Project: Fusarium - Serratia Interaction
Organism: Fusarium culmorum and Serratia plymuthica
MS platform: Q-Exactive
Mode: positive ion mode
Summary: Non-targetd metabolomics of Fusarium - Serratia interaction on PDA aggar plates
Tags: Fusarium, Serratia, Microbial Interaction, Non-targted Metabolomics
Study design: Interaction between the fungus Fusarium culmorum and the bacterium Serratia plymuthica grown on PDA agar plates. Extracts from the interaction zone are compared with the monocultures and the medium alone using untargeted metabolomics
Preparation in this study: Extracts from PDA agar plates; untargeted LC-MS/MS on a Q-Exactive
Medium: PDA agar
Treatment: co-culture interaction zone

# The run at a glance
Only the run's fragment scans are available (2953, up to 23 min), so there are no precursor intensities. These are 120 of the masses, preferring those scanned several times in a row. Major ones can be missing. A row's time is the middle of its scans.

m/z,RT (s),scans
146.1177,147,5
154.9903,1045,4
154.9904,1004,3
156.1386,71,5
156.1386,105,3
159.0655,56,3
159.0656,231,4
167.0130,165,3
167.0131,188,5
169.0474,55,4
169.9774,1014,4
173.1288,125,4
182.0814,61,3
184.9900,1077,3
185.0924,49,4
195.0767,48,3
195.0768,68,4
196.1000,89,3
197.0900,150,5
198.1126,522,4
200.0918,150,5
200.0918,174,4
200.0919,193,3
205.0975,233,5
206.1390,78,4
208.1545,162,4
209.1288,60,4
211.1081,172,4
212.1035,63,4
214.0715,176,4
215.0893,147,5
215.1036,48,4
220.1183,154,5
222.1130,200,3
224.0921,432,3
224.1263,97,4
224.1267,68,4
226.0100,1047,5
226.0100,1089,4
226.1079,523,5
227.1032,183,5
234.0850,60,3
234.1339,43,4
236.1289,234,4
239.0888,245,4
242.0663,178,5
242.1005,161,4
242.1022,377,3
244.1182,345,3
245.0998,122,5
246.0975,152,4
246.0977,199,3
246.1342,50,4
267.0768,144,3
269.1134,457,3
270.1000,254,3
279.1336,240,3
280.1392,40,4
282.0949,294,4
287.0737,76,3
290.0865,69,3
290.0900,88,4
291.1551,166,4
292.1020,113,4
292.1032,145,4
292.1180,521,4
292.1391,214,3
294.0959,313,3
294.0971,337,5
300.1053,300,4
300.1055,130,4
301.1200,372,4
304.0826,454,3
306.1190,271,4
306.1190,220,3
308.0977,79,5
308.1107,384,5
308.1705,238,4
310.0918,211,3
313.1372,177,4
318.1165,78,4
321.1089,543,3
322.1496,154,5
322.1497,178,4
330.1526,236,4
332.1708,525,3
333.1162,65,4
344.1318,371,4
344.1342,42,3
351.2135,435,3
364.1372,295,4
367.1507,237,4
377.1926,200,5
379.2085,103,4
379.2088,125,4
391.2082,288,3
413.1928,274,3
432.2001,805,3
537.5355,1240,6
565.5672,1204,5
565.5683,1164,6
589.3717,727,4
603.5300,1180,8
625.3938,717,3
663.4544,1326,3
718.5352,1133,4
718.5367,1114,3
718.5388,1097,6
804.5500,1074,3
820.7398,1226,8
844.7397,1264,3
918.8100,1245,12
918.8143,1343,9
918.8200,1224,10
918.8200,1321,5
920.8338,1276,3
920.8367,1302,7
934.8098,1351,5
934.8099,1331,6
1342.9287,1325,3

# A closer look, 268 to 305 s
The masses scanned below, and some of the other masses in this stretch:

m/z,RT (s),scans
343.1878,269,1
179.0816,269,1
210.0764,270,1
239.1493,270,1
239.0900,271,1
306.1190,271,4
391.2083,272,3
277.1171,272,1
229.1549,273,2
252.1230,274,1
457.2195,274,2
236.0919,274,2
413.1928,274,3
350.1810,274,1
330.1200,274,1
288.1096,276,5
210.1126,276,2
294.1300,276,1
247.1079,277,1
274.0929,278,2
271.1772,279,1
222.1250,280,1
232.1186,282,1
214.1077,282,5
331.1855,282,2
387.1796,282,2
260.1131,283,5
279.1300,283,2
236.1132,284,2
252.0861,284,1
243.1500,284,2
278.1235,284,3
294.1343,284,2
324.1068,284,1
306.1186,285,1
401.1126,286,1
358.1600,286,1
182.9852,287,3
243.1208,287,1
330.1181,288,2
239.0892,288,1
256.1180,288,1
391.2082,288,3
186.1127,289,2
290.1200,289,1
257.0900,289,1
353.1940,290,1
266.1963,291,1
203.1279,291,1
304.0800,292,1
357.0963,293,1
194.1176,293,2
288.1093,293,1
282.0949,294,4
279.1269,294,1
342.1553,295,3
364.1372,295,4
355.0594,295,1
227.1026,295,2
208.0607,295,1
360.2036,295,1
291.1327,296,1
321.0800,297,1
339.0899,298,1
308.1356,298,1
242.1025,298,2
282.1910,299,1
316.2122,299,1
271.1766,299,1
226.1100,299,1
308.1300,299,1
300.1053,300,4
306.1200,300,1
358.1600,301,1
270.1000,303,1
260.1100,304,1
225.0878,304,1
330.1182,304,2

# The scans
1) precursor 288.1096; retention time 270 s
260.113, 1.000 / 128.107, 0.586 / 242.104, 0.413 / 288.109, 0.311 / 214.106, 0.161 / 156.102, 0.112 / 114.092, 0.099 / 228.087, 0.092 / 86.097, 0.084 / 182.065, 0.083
Ion formula probably C12H18NO7+. Estimated probability 0.79.
Peak assignments: 288.109 = C12H18NO7+ precursor; 260.113 = C11H18NO6+ loss of CO; 228.087 = C10H14NO5+ loss of C2H4O2; 214.106 = C10H16NO4+ loss of C2H2O3; 182.065 = C5H12NO6+; 156.102 = C8H14NO2+; 128.107 = C7H14NO+; 114.092 = C6H12NO+; 86.097 = C5H12N+

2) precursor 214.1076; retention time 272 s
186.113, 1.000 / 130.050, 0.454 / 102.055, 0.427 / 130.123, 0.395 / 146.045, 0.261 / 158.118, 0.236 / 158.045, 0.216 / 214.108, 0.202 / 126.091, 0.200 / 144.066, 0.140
The ion is C10H16NO4+. Estimated probability 0.99.
Peak assignments: 214.108 = C10H16NO4+ precursor; 186.113 = C9H16NO3+ loss of CO; 158.118 = C8H16NO2+ loss of C2O2; 158.045 = C6H8NO4+ loss of C4H8; 146.045 = C5H8NO4+ loss of C5H8; 144.066 = C6H10NO3+ loss of C4H6O; 130.123 = C7H16NO+ loss of C3O3; 130.050 = C5H8NO3+ loss of C5H8O; 126.091 = C7H12NO+ loss of C3H4O3; 102.055 = C4H8NO2+

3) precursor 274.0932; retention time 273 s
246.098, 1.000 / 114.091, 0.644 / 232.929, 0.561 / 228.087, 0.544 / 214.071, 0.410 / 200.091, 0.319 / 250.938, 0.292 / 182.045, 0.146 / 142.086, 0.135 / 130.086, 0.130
Neutral losses: CO to 246.098, CH2O2 to 228.087.

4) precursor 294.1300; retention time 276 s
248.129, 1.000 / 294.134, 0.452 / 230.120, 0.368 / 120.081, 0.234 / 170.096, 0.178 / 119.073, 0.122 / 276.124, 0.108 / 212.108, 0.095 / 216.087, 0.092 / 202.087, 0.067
Low-mass fragments fit 170.096 C12H12N+, 120.081 C8H10N+.

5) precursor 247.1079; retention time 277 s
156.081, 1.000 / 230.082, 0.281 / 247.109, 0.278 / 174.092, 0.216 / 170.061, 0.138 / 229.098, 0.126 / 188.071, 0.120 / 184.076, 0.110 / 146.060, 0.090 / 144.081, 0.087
The ion is C13H15N2O3+. Estimated probability 1.00.
Peak assignments: 247.109 = C13H15N2O3+ precursor; 230.082 = C13H12NO3+ loss of NH3; 229.098 = C13H13N2O2+ loss of H2O; 188.071 = C11H10NO2+ loss of C2H5NO; 184.076 = C12H10NO+ loss of CH5NO2; 174.092 = C11H12NO+ loss of C2H3NO2; 170.061 = C11H8NO+ loss of C2H7NO2; 156.081 = C11H10N+ loss of C2H5NO3; 146.060 = C9H8NO+; 144.081 = C10H10N+

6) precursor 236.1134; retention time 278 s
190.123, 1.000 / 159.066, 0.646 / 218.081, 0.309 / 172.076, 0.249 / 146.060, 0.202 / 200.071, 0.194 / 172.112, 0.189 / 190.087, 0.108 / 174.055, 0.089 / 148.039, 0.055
Ion formula probably C9H18NO6+. This scan alone may not settle the call. Much of the strong signal is not assigned to this ion.

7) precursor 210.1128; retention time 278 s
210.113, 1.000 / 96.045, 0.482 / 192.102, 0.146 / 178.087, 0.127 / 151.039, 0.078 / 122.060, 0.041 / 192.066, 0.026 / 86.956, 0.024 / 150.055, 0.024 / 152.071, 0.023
Likely formula C11H15NO3 ([M+H]+, ion C11H16NO3+). Estimated probability 0.75.
Peak assignments: 210.113 = C11H16NO3+ precursor; 192.102 = C11H14NO2+ loss of H2O; 178.087 = C10H12NO2+ loss of CH4O; 152.071 = C8H10NO2+ loss of C3H6O; 151.039 = C8H7O3+ loss of C3H9N; 150.055 = C8H8NO2+ loss of C3H8O; 122.060 = C7H8NO+ loss of C4H8O2; 96.045 = C5H6NO+
Structure candidates for C11H15NO3 [M+H]+, most likely first: CCC(C)C(C(=O)O)n1ccccc1=O (in silico), p=0.05; 4-methyl-2-(2-oxo-1-pyridinyl)pentanoic acid, CC(C)CC(C(=O)O)n1ccccc1=O, p=0.05; other, p=0.90

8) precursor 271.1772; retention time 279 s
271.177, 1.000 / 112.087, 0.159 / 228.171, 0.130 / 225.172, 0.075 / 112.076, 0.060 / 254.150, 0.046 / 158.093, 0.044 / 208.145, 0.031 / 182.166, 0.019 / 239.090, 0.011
Likely formula C12H22N4O3 ([M+H]+, ion C12H23N4O3+). Estimated probability 0.85.
Peak assignments: 271.177 = C12H23N4O3+ precursor; 254.150 = C12H20N3O3+ loss of NH3; 228.171 = C11H22N3O2+ loss of HNCO; 225.172 = C11H21N4O+ loss of CH2O2; 208.145 = C11H18N3O+ loss of CH5NO2; 182.166 = C10H20N3+ loss of C2H3NO3; 158.093 = C6H12N3O2+; 112.087 = C5H10N3+; 112.076 = C6H10NO+

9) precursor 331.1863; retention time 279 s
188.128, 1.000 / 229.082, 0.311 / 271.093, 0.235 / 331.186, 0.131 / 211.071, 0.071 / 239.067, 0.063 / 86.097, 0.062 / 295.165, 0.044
Ion formula probably C15H27N2O6+. This scan alone may not settle the call. Estimated probability 0.59.
Peak assignments: 331.186 = C15H27N2O6+ precursor; 295.165 = C15H23N2O4+ loss of 2 H2O; 229.082 = C9H13N2O5+; 188.128 = C9H18NO3+; 86.097 = C5H12N+

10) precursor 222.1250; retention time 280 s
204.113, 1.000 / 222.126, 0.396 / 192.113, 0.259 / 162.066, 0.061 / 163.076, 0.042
Neutral losses: H2O to 204.113, CH2O to 192.113. Tentative formulas, best first: C11H16N3O2+, score 0.66. Top candidate: [M+H]+ of C11H15N3O2. Assuming C11H16N3O2+: fragments: 204.113 C11H14N3O+, 192.113 C10H14N3O+, 163.076 C10H11O2+, 162.066 C8H8N3O+.

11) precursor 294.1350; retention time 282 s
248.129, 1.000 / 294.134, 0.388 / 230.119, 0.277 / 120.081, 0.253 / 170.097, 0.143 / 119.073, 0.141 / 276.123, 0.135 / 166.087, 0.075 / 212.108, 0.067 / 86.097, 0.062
Likely formula C15H19NO5 ([M+H]+, ion C15H20NO5+). Estimated probability 0.95.
Peak assignments: 294.134 = C15H20NO5+ precursor; 276.123 = C15H18NO4+ loss of H2O; 248.129 = C14H18NO3+ loss of CH2O2; 230.119 = C14H16NO2+ loss of CH2O2 + H2O; 212.108 = C14H14NO+; 170.097 = C12H12N+; 166.087 = C9H12NO2+; 120.081 = C8H10N+; 119.073 = C8H9N+•; 86.097 = C5H12N+

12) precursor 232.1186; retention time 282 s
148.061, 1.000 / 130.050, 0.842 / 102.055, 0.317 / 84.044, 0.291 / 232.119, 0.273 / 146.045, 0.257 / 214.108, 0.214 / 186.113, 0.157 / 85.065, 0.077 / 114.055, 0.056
Likely formula C10H17NO5 ([M+H]+, ion C10H18NO5+). Estimated probability 0.95.
Peak assignments: 232.119 = C10H18NO5+ precursor; 214.108 = C10H16NO4+ loss of H2O; 186.113 = C9H16NO3+ loss of CH2O2; 148.061 = C5H10NO4+ loss of C5H8O; 146.045 = C5H8NO4+ loss of C5H10O; 130.050 = C5H8NO3+; 114.055 = C5H8NO2+; 102.055 = C4H8NO2+; 85.065 = C5H9O+; 84.044 = C4H6NO+
Structure candidates for C10H17NO5 [M+H]+, most likely first: CC(C)CC(=O)NC(CCC(=O)O)C(=O)O, p=0.32; Glu-C5:0, CCCCC(=O)NC(CCC(=O)O)C(=O)O (in silico), p=0.03; other, p=0.65

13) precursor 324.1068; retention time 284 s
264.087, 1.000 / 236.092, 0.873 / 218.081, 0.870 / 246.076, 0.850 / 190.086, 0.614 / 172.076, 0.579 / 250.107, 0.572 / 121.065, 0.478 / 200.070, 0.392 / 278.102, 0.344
Likely formula C15H17NO7 ([M+H]+, ion C15H18NO7+). Estimated probability 0.85.
Peak assignments: 278.102 = C14H16NO5+ loss of CH2O2; 264.087 = C13H14NO5+ loss of C2H4O2; 250.107 = C13H16NO4+ loss of C2H2O3; 246.076 = C13H12NO4+ loss of C2H6O3; 236.092 = C12H14NO4+ loss of C3H4O3; 218.081 = C12H12NO3+; 200.070 = C12H10NO2+; 190.086 = C11H12NO2+; 172.076 = C11H10NO+; 121.065 = C8H9O+

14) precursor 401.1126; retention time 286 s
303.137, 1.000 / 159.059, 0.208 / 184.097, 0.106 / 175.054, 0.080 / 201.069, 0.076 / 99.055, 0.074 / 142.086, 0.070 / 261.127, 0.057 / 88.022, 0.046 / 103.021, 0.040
Ion formula probably C13H26N2O8PS+. This scan alone may not settle the call. Estimated probability 0.57.
Peak assignments: 303.137 = C13H23N2O4S+ loss of H3PO4; 261.127 = C11H21N2O3S+; 201.069 = C8H13N2O2S+; 184.097 = C9H14NO3+; 175.054 = C6H11N2O2S+; 159.059 = C6H11N2OS+; 142.086 = C7H12NO2+; 103.021 = C4H7OS+; 99.055 = C4H7N2O+; 88.022 = C3H6NS+
Structure candidates for C13H25N2O8PS [M+H]+, most likely first: S-acetylphosphopantotheine, CC(=O)SCCNC(=O)CCNC(=O)C(O)C(C)(C)COP(=O)(O)O, p=0.36; other, p=0.64

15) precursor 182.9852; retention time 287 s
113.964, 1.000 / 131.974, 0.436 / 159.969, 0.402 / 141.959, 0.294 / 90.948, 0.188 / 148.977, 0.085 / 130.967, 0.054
Likely inorganic or metal-containing ion. Estimated probability 0.80.

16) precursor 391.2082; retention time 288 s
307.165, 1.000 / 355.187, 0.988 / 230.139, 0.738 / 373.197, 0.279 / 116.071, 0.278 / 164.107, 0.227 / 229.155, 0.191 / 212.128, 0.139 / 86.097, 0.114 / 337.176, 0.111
Likely formula C17H30N2O8 ([M+H]+, ion C17H31N2O8+). Estimated probability 0.99. Class: Carboxylic acids and derivatives.
Peak assignments: 373.197 = C17H29N2O7+ loss of H2O; 355.187 = C17H27N2O6+ loss of 2 H2O; 337.176 = C17H25N2O5+ loss of 3 H2O; 307.165 = C16H23N2O4+; 230.139 = C11H20NO4+; 229.155 = C11H21N2O3+; 212.128 = C11H18NO3+; 164.107 = C10H14NO+; 116.071 = C5H10NO2+; 86.097 = C5H12N+
Structure candidates for C17H30N2O8 [M+H]+, most likely first: CC(C)CC(NCC(=O)C(O)C(O)C(O)CO)C(=O)N1CCCC1C(=O)O (in silico), p=0.15; other, p=0.85

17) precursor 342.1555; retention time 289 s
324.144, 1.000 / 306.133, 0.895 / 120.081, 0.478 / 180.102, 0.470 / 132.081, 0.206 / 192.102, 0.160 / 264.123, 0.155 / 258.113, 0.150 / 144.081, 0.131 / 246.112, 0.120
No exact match. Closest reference: a known compound, O=CC(NC(Cc1ccccc1)C(=O)O)C(O)C(O)C(O)CO ([M+H]+ 328.1391), shifted by +14.0157 (+CH2). 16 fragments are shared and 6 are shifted. Likely C16H23NO7, observed as [M+H]+. The formula is firmer than the structure.
Peak assignments: 324.144 = C16H22NO6+ loss of H2O; 306.133 = C16H20NO5+ loss of 2 H2O; 264.123 = C14H18NO4+ loss of C2H6O3; 258.113 = C15H16NO3+; 246.112 = C14H16NO3+; 192.102 = C11H14NO2+; 180.102 = C10H14NO2+; 144.081 = C10H10N+; 132.081 = C9H10N+; 120.081 = C8H10N+

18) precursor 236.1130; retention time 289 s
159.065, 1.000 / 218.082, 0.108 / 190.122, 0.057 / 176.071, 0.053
Tentatively triacetin, CC(=O)OCC(COC(C)=O)OC(C)=O (C9H14O6, [M+NH4]+). Estimated probability 0.61.
Peak assignments: 159.065 = C7H11O4+ loss of C2H7NO2
Structure candidates for C9H14O6 [M+NH4]+, most likely first: triacetin, CC(=O)OCC(COC(C)=O)OC(C)=O, p=0.61; other, p=0.39

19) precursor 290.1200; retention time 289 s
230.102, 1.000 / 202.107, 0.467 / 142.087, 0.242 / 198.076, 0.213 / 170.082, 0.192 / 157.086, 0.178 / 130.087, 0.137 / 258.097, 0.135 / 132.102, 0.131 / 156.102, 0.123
Low-mass fragments fit 130.087 C6H12NO2+. Tentative formulas, best first: C10H21NNaO7+, score 0.20.

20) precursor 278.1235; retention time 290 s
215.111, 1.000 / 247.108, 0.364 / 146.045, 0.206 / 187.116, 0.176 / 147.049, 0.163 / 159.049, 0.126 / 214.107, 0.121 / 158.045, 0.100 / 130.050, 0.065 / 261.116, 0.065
The ion is C11H20NO7+. This scan alone may not settle the call.

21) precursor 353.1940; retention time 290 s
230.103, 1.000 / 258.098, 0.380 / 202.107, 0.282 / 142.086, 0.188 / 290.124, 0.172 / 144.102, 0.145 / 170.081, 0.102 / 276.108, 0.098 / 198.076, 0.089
No annotation.

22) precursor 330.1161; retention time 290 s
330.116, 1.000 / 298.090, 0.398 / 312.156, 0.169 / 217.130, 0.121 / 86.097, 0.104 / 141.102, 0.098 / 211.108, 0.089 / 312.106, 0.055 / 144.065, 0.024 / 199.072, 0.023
Neutral losses: H2O to 312.106, CH4O to 298.090. Low-mass fragments fit 144.065 C6H10NO3+, 86.097 C5H12N+.

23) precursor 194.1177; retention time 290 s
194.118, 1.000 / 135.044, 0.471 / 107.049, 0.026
The ion is C11H16NO2+. Estimated probability 0.99.
Peak assignments: 194.118 = C11H16NO2+ precursor; 135.044 = C8H7O2+ loss of C3H9N; 107.049 = C7H7O+ loss of C4H9NO

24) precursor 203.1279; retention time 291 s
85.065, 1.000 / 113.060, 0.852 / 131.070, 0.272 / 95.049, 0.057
Ion formula probably C10H19O4+. Estimated probability 0.83.
Peak assignments: 131.070 = C6H11O3+ loss of C4H8O; 113.060 = C6H9O2+ loss of C4H10O2; 95.049 = C6H7O+; 85.065 = C5H9O+

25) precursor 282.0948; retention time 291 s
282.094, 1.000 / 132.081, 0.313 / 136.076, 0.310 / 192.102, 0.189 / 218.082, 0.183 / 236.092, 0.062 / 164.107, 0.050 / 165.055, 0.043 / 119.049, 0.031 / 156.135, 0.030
Ion formula probably C11H17NNaO6+. Another ion of the same compound would help confirm this. Estimated probability 0.77.
Peak assignments: 282.094 = C11H17NNaO6+ precursor; 165.055 = C9H9O3+; 164.107 = C10H14NO+; 136.076 = C8H10NO+; 132.081 = C9H10N+; 119.049 = C8H7O+

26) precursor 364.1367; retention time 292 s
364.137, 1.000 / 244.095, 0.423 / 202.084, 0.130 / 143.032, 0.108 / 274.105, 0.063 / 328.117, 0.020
Comes out with scan 17, and together they fit one molecule, C16H23NO7, as [M+H]+ there and [M+Na]+ here. That would make the ion C16H23NNaO7+.
Peak assignments: 364.137 = C16H23NNaO7+ precursor; 274.105 = C13H17NNaO4+ loss of C3H6O3; 244.095 = C12H15NNaO3+; 202.084 = C10H13NNaO2+; 143.032 = C4H8NaO4+

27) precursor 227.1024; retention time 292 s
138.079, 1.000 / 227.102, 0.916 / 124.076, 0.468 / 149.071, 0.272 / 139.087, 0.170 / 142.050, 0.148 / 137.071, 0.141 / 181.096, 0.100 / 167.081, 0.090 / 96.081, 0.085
The ion is C10H15N2O4+. Estimated probability 1.00.
Peak assignments: 227.102 = C10H15N2O4+ precursor; 181.096 = C9H13N2O2+ loss of CH2O2; 167.081 = C8H11N2O2+ loss of C2H4O2; 149.071 = C8H9N2O+ loss of C2H6O3; 142.050 = C6H8NO3+ loss of C4H7NO; 139.087 = C7H11N2O+ loss of C3H4O3; 138.079 = C7H10N2O+•; 137.071 = C7H9N2O+ loss of C3H6O3; 124.076 = C7H10NO+; 96.081 = C6H10N+

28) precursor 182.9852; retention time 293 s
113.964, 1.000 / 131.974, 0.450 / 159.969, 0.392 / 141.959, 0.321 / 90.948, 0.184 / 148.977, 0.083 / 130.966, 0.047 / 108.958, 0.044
Likely iron adduct ion: FeC5H7N2O2+. Estimated probability 0.91.

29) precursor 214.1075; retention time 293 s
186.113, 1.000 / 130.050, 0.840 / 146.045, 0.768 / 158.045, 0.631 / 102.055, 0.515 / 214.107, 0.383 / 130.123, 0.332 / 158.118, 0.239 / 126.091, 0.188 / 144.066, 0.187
The ion is C10H16NO4+. Estimated probability 0.99.
Peak assignments: 214.107 = C10H16NO4+ precursor; 186.113 = C9H16NO3+ loss of CO; 158.118 = C8H16NO2+ loss of C2O2; 158.045 = C6H8NO4+ loss of C4H8; 146.045 = C5H8NO4+ loss of C5H8; 144.066 = C6H10NO3+ loss of C4H6O; 130.123 = C7H16NO+ loss of C3O3; 130.050 = C5H8NO3+ loss of C5H8O; 126.091 = C7H12NO+ loss of C3H4O3; 102.055 = C4H8NO2+

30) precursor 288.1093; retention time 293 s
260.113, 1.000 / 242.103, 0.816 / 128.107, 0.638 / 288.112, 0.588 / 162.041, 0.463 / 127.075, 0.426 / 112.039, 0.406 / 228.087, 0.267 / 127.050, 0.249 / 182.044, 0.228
Tentative formulas, best first: C13H14N5O3+, score 0.64; C12H18NO7+, score 0.36. Top candidate: [M+H]+ of C13H13N5O3. Assuming C13H14N5O3+: assigned ions: 260.113 C12H14N5O2+, 242.103 C12H12N5O+, 162.041 C6H4N5O+, 127.075 C7H11O2+, 127.050 C5H7N2O2+, 112.039 C5H6NO2+.

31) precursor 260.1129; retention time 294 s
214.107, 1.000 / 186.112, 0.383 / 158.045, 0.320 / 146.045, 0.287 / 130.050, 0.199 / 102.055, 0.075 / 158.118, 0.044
The ion is C11H18NO6+. Estimated probability 1.00.
Peak assignments: 214.107 = C10H16NO4+ loss of CH2O2; 186.112 = C9H16NO3+ loss of C2H2O3; 158.118 = C8H16NO2+; 158.045 = C6H8NO4+; 146.045 = C5H8NO4+; 130.050 = C5H8NO3+; 102.055 = C4H8NO2+

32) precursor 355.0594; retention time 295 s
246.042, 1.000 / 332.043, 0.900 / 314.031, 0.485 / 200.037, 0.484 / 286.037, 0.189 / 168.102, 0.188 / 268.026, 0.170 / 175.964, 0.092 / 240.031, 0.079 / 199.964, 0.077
Not annotated.

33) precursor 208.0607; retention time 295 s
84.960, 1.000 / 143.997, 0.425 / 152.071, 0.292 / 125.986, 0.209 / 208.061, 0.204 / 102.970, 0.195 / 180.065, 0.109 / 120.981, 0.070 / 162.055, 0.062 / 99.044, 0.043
Likely calcium adduct ion: CaC4H14N3O4+. Estimated probability 0.63.

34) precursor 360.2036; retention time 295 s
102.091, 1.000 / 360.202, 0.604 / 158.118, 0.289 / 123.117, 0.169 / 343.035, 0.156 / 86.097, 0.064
Likely formula C17H29NO7 ([M+H]+, ion C17H30NO7+). This scan alone may not settle the call. Estimated probability 0.73.
Peak assignments: 360.202 = C17H30NO7+ precursor; 158.118 = C8H16NO2+; 123.117 = C9H15+; 102.091 = C5H12NO+; 86.097 = C5H12N+
Structure candidates for C17H29NO7 [M+H]+, most likely first: CC1(C)CC(OC(=O)CC(CC(=O)O)C(=O)O)CC(C)(C)N1CCO (in silico), p=0.10; other, p=0.90

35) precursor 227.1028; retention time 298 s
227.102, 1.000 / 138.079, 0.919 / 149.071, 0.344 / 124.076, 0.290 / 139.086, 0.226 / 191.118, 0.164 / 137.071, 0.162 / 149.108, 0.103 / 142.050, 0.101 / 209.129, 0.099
Likely formula C10H14N2O4 ([M+H]+, ion C10H15N2O4+). Estimated probability 0.98.
Peak assignments: 227.102 = C10H15N2O4+ precursor; 149.108 = C9H13N2+ loss of CH2O4; 149.071 = C8H9N2O+ loss of C2H6O3; 142.050 = C6H8NO3+ loss of C4H7NO; 139.086 = C7H11N2O+ loss of C3H4O3; 138.079 = C7H10N2O+•; 137.071 = C7H9N2O+ loss of C3H6O3; 124.076 = C7H10NO+

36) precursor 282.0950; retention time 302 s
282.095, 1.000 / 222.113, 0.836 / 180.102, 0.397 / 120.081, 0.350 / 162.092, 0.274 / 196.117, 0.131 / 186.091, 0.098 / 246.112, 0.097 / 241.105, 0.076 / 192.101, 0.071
Ion formula probably C11H17NNaO6+. Another ion of the same compound would help confirm this.

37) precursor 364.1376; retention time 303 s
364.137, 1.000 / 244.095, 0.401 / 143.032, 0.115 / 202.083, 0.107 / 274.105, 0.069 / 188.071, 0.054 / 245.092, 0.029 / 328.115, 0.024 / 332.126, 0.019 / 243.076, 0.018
This mass peaks at the same time as that of scan 17, and together they fit one molecule, C16H23NO7, as [M+H]+ there and [M+Na]+ here. The ion is then C16H23NNaO7+.
Peak assignments: 364.137 = C16H23NNaO7+ precursor; 274.105 = C13H17NNaO4+ loss of C3H6O3; 244.095 = C12H15NNaO3+; 202.083 = C10H13NNaO2+; 188.071 = C11H10NO2+; 143.032 = C4H8NaO4+

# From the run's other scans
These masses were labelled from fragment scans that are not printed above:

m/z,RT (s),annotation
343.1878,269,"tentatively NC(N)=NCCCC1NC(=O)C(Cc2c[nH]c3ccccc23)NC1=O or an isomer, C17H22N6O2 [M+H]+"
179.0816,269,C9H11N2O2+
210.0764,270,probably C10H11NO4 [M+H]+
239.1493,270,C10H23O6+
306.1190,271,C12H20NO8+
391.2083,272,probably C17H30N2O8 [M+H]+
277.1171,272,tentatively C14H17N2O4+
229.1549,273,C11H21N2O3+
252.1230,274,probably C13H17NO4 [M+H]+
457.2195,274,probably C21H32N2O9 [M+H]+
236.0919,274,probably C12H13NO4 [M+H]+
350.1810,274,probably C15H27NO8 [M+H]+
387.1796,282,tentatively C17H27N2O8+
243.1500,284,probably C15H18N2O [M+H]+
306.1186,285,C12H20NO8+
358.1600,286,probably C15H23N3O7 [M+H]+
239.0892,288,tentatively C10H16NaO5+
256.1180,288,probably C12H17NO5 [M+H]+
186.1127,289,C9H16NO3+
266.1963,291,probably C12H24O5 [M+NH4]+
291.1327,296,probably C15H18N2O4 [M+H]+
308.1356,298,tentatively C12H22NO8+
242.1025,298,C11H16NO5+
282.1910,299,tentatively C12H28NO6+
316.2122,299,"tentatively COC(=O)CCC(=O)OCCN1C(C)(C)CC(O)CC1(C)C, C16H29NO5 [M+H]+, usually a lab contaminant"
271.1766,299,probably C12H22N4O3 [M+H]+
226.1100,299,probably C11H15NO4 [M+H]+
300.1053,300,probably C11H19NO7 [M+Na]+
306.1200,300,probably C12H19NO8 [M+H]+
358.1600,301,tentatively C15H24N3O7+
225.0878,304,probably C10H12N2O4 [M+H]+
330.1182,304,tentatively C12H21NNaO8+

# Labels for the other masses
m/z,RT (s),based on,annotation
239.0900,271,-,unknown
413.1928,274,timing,probably [M+Na]+ of the molecule that gives 391.2083 (C17H30N2O8)
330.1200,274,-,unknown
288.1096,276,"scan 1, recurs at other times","tentatively C12H18NO7+ (perhaps background, or a peak's tail)"
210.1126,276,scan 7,probably C11H15NO3 [M+H]+
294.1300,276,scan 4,unknown
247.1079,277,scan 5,C13H15N2O3+
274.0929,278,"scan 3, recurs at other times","unknown (perhaps background, or a peak's tail)"
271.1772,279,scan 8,probably C12H22N4O3 [M+H]+
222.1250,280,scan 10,unknown
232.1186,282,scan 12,probably C10H17NO5 [M+H]+
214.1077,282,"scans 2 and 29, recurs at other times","C10H16NO4+ (perhaps background, or a peak's tail)"
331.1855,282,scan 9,tentatively C15H27N2O6+
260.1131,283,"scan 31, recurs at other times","C11H18NO6+ (perhaps background, or a peak's tail)"
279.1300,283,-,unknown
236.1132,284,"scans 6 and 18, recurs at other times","tentatively triacetin, C9H14O6 [M+NH4]+ (perhaps background, or a peak's tail)"
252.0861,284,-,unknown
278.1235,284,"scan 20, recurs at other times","probably C11H20NO7+ (perhaps background, or a peak's tail)"
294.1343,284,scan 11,probably C15H19NO5 [M+H]+
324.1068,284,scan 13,probably C15H17NO7 [M+H]+
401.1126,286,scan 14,tentatively C13H26N2O8PS+
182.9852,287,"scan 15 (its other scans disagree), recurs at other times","probably an inorganic or metal-containing ion (perhaps background, or a peak's tail)"
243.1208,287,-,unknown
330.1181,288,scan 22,unknown
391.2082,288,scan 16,probably C17H30N2O8 [M+H]+
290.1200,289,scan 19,unknown
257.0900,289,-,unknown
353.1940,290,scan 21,unknown
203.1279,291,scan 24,tentatively C10H19O4+
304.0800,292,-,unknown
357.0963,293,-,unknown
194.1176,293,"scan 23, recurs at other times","C11H16NO2+ (perhaps background, or a peak's tail)"
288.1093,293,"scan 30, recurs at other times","unknown (perhaps background, or a peak's tail)"
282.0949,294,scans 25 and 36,tentatively C11H17NNaO6+
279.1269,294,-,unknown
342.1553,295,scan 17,probably C16H23NO7 [M+H]+
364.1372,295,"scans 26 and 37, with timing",probably [M+Na]+ of the molecule that gives 342.1553 (C16H23NO7)
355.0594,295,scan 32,unknown
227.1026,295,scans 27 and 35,probably C10H14N2O4 [M+H]+
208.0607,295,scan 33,probably a calcium adduct ion
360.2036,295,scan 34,probably C17H29NO7 [M+H]+
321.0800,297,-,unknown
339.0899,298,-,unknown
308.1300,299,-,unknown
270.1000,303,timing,probably [M+H-2H2O]+ of the molecule that gives 306.1200 (C12H19NO8)
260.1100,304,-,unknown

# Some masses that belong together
- At 272 s, 2 masses probably come from one molecule, C17H30N2O8: 391.2083 [M+H]+ and 413.1928 [M+Na]+.
- At 295 s, 2 masses probably come from one molecule, C16H23NO7: 342.1553 [M+H]+ and 364.1372 [M+Na]+.
- At 300 s, 2 masses probably come from one molecule, C12H19NO8: 306.1200 [M+H]+ and 270.1000 [M+H-2H2O]+.